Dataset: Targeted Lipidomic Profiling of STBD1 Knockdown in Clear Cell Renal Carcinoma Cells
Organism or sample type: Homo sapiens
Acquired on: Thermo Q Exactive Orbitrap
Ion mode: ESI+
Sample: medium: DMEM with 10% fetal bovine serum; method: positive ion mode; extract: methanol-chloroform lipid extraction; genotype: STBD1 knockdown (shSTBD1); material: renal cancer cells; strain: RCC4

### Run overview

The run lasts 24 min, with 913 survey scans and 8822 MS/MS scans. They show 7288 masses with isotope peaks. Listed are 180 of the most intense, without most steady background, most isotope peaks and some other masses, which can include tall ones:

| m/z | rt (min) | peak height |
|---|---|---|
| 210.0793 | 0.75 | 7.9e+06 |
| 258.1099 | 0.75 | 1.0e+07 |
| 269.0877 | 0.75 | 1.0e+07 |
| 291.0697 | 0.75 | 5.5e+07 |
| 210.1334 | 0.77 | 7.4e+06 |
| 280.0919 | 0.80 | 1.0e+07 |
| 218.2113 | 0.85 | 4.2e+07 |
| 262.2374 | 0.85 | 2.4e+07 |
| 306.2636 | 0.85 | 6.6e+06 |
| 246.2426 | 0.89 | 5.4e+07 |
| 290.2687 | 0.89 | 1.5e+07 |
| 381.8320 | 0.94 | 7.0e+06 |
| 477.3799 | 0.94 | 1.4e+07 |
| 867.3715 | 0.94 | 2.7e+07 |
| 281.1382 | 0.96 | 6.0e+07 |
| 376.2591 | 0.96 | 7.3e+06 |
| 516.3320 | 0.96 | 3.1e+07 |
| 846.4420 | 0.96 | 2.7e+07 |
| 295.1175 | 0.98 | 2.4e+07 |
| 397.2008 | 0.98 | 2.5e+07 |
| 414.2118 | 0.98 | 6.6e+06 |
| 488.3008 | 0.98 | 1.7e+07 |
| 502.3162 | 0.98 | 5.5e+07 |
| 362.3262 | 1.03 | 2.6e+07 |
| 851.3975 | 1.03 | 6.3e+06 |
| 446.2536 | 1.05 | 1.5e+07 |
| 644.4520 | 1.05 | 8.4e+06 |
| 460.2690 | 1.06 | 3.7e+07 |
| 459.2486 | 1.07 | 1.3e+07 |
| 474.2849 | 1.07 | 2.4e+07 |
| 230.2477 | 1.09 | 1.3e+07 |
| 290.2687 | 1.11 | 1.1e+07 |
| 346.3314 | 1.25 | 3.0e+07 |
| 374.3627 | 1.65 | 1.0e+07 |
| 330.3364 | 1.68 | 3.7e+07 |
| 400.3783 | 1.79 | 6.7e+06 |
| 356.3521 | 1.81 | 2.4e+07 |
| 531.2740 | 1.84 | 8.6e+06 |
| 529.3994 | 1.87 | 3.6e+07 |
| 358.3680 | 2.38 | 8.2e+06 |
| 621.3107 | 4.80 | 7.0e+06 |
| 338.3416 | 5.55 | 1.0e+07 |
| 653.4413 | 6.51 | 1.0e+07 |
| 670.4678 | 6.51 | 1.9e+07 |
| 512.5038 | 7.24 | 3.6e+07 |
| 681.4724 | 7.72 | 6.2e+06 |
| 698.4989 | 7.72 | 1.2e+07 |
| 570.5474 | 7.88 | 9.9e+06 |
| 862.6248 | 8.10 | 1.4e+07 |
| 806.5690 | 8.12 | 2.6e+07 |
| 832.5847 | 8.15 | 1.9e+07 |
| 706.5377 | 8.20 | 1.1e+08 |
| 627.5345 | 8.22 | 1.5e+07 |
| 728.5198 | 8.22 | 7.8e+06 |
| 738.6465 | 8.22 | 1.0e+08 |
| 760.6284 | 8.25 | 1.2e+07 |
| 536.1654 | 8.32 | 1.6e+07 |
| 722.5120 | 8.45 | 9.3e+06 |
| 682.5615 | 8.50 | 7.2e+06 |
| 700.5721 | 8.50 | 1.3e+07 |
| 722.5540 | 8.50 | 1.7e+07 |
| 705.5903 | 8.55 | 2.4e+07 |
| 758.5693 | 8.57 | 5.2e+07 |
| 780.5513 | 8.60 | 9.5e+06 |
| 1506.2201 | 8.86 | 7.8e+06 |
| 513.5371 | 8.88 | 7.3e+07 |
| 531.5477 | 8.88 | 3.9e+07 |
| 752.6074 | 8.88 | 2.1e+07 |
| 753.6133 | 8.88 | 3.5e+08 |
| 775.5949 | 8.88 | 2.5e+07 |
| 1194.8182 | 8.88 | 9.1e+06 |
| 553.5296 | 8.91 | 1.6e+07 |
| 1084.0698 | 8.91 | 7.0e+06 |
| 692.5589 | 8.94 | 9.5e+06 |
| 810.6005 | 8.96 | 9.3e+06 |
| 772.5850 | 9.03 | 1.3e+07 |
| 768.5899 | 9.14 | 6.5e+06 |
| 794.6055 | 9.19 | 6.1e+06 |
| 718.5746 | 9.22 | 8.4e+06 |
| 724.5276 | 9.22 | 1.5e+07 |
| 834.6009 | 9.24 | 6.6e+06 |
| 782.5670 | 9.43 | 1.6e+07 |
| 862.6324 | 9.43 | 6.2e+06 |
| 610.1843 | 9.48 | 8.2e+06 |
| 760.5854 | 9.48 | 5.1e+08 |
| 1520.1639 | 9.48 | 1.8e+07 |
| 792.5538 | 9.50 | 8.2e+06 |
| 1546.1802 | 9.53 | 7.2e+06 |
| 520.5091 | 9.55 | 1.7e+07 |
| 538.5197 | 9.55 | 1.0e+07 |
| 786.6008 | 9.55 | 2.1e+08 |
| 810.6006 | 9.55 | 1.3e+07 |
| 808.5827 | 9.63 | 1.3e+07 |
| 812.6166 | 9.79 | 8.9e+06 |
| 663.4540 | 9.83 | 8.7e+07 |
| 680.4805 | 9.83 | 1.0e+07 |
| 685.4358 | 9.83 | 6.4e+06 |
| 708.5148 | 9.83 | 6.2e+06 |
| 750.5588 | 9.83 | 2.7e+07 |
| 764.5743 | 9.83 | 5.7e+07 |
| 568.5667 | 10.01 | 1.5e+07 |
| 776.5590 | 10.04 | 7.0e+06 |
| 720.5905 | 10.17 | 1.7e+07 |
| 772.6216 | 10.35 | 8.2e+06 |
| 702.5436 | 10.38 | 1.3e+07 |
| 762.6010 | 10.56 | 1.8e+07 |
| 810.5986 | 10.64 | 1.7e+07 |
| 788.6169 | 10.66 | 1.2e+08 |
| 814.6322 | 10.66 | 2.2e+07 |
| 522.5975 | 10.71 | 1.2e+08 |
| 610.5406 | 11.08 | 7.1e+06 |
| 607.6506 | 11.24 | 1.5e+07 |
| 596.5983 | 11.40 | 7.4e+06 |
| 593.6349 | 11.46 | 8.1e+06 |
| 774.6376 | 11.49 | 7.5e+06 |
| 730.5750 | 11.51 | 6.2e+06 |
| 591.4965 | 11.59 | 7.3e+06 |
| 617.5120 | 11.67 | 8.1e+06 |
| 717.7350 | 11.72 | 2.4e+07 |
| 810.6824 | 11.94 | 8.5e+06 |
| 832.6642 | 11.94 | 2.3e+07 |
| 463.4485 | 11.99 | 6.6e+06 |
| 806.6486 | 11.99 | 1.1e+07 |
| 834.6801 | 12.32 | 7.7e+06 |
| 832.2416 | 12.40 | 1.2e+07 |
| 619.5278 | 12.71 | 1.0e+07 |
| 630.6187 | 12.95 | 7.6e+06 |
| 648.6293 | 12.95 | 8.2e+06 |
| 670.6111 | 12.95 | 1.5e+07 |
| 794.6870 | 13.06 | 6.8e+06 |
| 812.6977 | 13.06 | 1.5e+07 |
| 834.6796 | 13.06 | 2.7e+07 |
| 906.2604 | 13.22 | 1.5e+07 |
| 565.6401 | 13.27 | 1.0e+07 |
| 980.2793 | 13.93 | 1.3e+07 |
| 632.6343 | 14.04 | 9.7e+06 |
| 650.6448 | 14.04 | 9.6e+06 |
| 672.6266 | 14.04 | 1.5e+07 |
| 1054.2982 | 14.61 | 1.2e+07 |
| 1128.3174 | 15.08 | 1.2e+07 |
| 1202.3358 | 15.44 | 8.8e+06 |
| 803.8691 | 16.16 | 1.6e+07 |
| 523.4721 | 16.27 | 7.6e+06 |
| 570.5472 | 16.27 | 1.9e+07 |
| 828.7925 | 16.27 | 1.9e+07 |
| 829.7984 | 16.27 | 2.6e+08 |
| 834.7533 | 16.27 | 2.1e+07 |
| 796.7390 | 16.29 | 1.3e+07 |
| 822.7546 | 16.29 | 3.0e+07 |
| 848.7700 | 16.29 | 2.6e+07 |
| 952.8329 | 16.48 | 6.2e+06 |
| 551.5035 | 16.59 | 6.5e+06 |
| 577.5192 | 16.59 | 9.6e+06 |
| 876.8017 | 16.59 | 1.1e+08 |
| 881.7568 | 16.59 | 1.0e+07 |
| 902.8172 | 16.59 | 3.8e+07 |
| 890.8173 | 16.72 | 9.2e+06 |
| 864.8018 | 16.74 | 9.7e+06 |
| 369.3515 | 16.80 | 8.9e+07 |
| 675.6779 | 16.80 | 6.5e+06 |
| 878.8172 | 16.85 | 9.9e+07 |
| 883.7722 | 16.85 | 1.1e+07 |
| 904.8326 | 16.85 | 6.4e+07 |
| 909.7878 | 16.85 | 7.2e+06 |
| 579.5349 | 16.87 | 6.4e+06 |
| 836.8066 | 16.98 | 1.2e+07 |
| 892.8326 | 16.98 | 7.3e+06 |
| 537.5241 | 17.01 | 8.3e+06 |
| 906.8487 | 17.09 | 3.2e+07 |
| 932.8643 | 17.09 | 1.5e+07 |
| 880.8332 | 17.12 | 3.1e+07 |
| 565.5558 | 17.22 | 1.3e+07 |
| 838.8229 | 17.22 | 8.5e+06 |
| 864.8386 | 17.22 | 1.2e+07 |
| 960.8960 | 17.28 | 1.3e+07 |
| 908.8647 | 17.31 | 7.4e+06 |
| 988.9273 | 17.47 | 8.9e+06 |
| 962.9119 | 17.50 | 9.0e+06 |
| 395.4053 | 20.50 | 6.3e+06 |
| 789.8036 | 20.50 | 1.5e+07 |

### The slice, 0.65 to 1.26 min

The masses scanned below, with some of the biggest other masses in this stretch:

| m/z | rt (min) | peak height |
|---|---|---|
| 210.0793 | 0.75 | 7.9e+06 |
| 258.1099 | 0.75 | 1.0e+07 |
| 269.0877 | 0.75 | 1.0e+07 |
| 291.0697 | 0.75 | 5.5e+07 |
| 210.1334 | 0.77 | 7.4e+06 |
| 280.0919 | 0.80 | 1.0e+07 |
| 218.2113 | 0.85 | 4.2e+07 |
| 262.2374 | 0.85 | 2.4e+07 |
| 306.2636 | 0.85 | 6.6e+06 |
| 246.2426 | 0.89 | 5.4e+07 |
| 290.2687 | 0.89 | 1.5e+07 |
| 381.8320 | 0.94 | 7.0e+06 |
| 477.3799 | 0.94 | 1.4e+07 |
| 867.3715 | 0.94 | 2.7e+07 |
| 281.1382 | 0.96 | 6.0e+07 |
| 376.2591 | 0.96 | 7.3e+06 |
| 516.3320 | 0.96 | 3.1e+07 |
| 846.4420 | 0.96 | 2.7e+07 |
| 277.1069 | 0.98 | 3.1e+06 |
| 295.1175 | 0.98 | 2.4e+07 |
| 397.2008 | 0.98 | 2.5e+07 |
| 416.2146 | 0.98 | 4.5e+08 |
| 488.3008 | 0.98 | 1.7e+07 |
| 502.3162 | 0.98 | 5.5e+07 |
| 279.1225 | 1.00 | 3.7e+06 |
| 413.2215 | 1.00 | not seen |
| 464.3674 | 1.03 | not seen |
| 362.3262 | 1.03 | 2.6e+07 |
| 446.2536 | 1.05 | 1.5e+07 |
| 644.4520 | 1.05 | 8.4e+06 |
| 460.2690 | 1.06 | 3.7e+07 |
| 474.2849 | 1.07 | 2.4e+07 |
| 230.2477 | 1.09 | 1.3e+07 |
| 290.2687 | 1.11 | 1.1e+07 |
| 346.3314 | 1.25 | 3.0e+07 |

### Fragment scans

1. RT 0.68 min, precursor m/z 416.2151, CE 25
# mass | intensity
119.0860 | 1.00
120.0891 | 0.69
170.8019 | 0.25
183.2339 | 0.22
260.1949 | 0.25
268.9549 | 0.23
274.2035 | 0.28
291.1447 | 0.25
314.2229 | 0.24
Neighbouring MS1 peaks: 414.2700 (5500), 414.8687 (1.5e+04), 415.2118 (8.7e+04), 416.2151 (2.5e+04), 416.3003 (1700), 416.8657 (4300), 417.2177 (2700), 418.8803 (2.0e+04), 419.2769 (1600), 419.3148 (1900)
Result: Ion formula C24H31O6+; adduct and structure open. The selected precursor is its M+1 isotope peak.

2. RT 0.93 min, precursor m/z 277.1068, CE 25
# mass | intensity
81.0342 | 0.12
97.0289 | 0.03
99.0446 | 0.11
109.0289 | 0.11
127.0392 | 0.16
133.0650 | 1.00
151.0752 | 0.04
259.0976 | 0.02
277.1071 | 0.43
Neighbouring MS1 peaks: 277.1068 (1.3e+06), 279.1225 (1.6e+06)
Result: Ion formula C15H17O5+; adduct and structure open.
Assigned peaks:
- 277.1071 C15H17O5+ precursor
- 151.0752 C9H11O2+
- 133.0650 C9H9O+
- 127.0392 C6H7O3+
- 109.0289 C6H5O2+
- 99.0446 C5H7O2+
- 81.0342 C5H5O+

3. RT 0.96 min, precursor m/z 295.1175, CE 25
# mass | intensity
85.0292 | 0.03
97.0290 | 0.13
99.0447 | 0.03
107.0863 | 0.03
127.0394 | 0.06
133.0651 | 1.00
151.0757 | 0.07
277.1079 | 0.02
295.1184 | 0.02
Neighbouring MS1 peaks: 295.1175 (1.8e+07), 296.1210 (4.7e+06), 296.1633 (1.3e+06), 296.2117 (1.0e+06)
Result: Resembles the [M+H-H2O]+ spectrum of 1-O-trans-cinnamoyl-beta-D-glucopyranose (O=C(C=Cc1ccccc1)OC1OC(CO)C(O)C(O)C1O, m/z 293.1020); the precursor differs by +H2. 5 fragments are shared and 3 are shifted. Ion formula C15H19O6+. Treat the relationship as a lead only.
Assigned peaks:
- 295.1184 C15H19O6+ precursor
- 277.1079 C15H17O5+ (H2O lost)
- 151.0757 C9H11O2+
- 133.0651 C9H9O+
- 127.0394 C6H7O3+
- 99.0447 C5H7O2+
- 97.0290 C5H5O2+
- 85.0292 C4H5O2+

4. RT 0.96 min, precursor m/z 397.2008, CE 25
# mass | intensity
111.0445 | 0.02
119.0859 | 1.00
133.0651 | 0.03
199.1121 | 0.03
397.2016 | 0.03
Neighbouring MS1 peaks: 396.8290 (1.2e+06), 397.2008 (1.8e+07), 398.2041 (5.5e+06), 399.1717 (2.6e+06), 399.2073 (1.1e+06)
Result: Ion formula C24H29O5+; adduct and structure open.
Assigned peaks:
- 397.2016 C24H29O5+ precursor
- 119.0859 C9H11+

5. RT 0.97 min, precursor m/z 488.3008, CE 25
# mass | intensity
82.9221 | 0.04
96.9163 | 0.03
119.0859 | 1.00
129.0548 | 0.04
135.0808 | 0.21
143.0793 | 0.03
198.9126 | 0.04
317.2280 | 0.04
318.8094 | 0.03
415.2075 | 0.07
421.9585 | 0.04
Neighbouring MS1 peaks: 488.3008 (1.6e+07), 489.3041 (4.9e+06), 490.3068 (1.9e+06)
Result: Ion formula C28H42NO6+; adduct and structure open.
Assigned peaks:
- 135.0808 C9H11O+
- 129.0548 C6H9O3+
- 119.0859 C9H11+

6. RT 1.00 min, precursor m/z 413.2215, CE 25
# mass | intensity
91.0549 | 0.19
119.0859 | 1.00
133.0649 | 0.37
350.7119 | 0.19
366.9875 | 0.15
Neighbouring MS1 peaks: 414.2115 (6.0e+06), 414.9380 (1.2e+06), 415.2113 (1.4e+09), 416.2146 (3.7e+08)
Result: Low-mass fragments fit 119.0859 C9H11+, 91.0549 C7H7+. Possible markers: 91.0549 (benzyl or tropylium). Tentative formulas, best first: C18H39O6P2+, score 0.20; C19H33N4O4S+, score 0.13. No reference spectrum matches.

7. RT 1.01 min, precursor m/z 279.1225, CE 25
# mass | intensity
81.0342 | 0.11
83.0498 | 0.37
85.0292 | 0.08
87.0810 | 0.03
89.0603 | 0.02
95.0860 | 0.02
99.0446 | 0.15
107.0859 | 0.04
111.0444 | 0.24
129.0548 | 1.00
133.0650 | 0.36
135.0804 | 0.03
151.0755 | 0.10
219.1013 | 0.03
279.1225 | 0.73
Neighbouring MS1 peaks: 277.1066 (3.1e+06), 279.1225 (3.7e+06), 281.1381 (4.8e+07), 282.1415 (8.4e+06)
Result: Ion formula C15H19O5+; adduct and structure open.
Assigned peaks:
- 279.1225 C15H19O5+ precursor
- 151.0755 C9H11O2+
- 133.0650 C9H9O+
- 129.0548 C6H9O3+
- 111.0444 C6H7O2+
- 107.0859 C8H11+
- 99.0446 C5H7O2+
- 85.0292 C4H5O2+
- 83.0498 C5H7O+
- 81.0342 C5H5O+

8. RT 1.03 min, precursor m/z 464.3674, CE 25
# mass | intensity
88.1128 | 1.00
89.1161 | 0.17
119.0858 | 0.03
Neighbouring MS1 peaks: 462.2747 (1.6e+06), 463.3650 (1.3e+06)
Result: Low-mass fragments fit 88.1128 C5H14N+. Tentative formulas, best first: C27H50N3OS+, score 0.09. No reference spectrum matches.

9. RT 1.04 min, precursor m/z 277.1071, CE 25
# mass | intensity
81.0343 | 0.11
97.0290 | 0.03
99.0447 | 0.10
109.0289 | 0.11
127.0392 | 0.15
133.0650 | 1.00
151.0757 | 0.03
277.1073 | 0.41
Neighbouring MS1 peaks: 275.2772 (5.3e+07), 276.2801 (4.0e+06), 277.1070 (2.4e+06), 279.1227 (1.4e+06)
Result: Ion formula C15H17O5+; adduct and structure open.
Assigned peaks:
- 277.1073 C15H17O5+ precursor
- 133.0650 C9H9O+
- 127.0392 C6H7O3+
- 109.0289 C6H5O2+
- 99.0447 C5H7O2+
- 81.0343 C5H5O+

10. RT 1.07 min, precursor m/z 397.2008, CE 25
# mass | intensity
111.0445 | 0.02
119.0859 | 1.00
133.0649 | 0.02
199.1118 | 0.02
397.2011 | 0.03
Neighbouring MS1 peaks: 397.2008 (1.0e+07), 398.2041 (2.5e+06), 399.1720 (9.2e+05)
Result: Ion formula C24H29O5+; adduct and structure open.
Assigned peaks:
- 397.2011 C24H29O5+ precursor
- 119.0859 C9H11+
Structure candidates for C24H30O6 [M+H-H2O]+, most likely first:
- Dimethyldibenzylidene sorbitol, Cc1ccc(C2OC3COC(c4ccc(C)c(C)c4)OC3C(C(O)CO)O2)cc1C: 0.21
- Cc1ccc(C)c(C2OC3COC(c4cc(C)ccc4C)OC3C(C(O)CO)O2)c1: 0.07
- not listed: 0.72

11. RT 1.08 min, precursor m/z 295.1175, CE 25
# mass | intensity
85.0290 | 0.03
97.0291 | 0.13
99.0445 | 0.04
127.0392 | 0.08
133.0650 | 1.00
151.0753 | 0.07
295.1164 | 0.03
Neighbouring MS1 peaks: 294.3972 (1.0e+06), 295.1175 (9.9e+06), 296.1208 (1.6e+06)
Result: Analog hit: 1-O-trans-cinnamoyl-beta-D-glucopyranose | O=C(C=Cc1ccccc1)OC1OC(CO)C(O)C(O)C1O | [M+H-H2O]+ | delta +2.0157 | +H2. 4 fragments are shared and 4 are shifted. Ion formula C15H19O6+. The scaffold is a hypothesis.
Assigned peaks:
- 295.1164 C15H19O6+ precursor
- 151.0753 C9H11O2+
- 133.0650 C9H9O+
- 127.0392 C6H7O3+
- 99.0445 C5H7O2+
- 97.0291 C5H5O2+
- 85.0290 C4H5O2+

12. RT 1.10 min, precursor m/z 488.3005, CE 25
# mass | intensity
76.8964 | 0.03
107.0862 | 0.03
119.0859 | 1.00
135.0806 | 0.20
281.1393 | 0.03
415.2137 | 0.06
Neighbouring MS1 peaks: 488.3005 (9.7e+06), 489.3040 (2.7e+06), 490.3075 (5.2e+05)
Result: Ion formula C28H42NO6+; adduct and structure open.
Assigned peaks:
- 415.2137 C24H31O6+ (C4H11N lost)
- 135.0806 C9H11O+
- 119.0859 C9H11+

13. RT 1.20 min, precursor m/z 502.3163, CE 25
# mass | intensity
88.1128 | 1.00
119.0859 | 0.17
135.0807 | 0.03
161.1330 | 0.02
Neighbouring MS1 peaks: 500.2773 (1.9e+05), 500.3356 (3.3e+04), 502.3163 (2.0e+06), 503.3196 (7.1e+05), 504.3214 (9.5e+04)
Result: Level 4: C29H44NO6+.
Assigned peaks:
- 119.0859 C9H11+

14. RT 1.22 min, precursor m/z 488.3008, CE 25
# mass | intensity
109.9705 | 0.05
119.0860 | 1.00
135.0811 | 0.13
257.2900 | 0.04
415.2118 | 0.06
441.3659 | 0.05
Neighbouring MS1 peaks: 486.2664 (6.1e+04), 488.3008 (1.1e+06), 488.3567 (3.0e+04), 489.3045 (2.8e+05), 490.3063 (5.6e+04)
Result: Ion formula C28H42NO6+; adduct and structure open.
Assigned peaks:
- 135.0811 C9H11O+
- 119.0860 C9H11+

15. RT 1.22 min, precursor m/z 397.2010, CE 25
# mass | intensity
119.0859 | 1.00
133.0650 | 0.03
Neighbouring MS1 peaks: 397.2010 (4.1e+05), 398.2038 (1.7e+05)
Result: Ion formula C24H29O5+; adduct and structure open.
Assigned peaks:
- 119.0859 C9H11+

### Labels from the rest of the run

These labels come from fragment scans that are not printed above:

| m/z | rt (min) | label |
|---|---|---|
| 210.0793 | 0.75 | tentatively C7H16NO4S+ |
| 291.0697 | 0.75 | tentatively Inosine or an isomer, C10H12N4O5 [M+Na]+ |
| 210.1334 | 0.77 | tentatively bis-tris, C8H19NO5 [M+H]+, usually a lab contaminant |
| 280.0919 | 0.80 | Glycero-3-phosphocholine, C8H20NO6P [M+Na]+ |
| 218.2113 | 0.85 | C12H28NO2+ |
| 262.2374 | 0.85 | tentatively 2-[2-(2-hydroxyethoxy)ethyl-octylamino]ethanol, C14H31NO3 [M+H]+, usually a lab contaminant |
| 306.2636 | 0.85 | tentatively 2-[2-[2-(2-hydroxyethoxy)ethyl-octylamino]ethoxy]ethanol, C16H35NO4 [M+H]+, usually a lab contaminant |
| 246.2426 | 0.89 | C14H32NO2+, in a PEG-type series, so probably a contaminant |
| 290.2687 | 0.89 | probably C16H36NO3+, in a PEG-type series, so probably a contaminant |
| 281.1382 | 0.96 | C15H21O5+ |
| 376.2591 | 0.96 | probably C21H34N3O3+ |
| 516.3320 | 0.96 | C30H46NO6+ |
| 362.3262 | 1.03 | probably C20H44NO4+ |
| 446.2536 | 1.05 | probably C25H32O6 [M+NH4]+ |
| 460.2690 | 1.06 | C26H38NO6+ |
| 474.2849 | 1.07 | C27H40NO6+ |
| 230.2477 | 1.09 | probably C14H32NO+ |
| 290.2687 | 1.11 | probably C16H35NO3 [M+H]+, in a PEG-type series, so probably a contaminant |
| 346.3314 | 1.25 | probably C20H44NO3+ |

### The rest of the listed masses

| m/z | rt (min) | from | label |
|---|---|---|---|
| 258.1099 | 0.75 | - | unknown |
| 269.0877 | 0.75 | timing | probably [M+H]+ of the molecule that gives 291.0697 (tentatively Inosine or an isomer) |
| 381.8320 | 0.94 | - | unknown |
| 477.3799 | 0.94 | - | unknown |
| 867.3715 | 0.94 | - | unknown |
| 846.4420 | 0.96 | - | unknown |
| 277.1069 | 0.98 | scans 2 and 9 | C15H17O5+ |
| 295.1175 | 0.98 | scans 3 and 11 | C15H19O6+ |
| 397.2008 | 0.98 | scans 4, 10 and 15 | C24H29O5+ |
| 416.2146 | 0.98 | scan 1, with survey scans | probably an isotope peak of 415.2113 |
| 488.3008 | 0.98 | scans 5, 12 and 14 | C28H42NO6+ |
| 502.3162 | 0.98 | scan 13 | C29H44NO6+ |
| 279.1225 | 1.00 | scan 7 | C15H19O5+ |
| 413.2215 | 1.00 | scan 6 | unknown |
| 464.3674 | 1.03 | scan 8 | unknown |
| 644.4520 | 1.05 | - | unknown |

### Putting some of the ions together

- At 0.75 min, 2 masses probably come from one molecule, tentatively Inosine or an isomer (C10H12N4O5): 291.0697 [M+Na]+ and 269.0877 [M+H]+.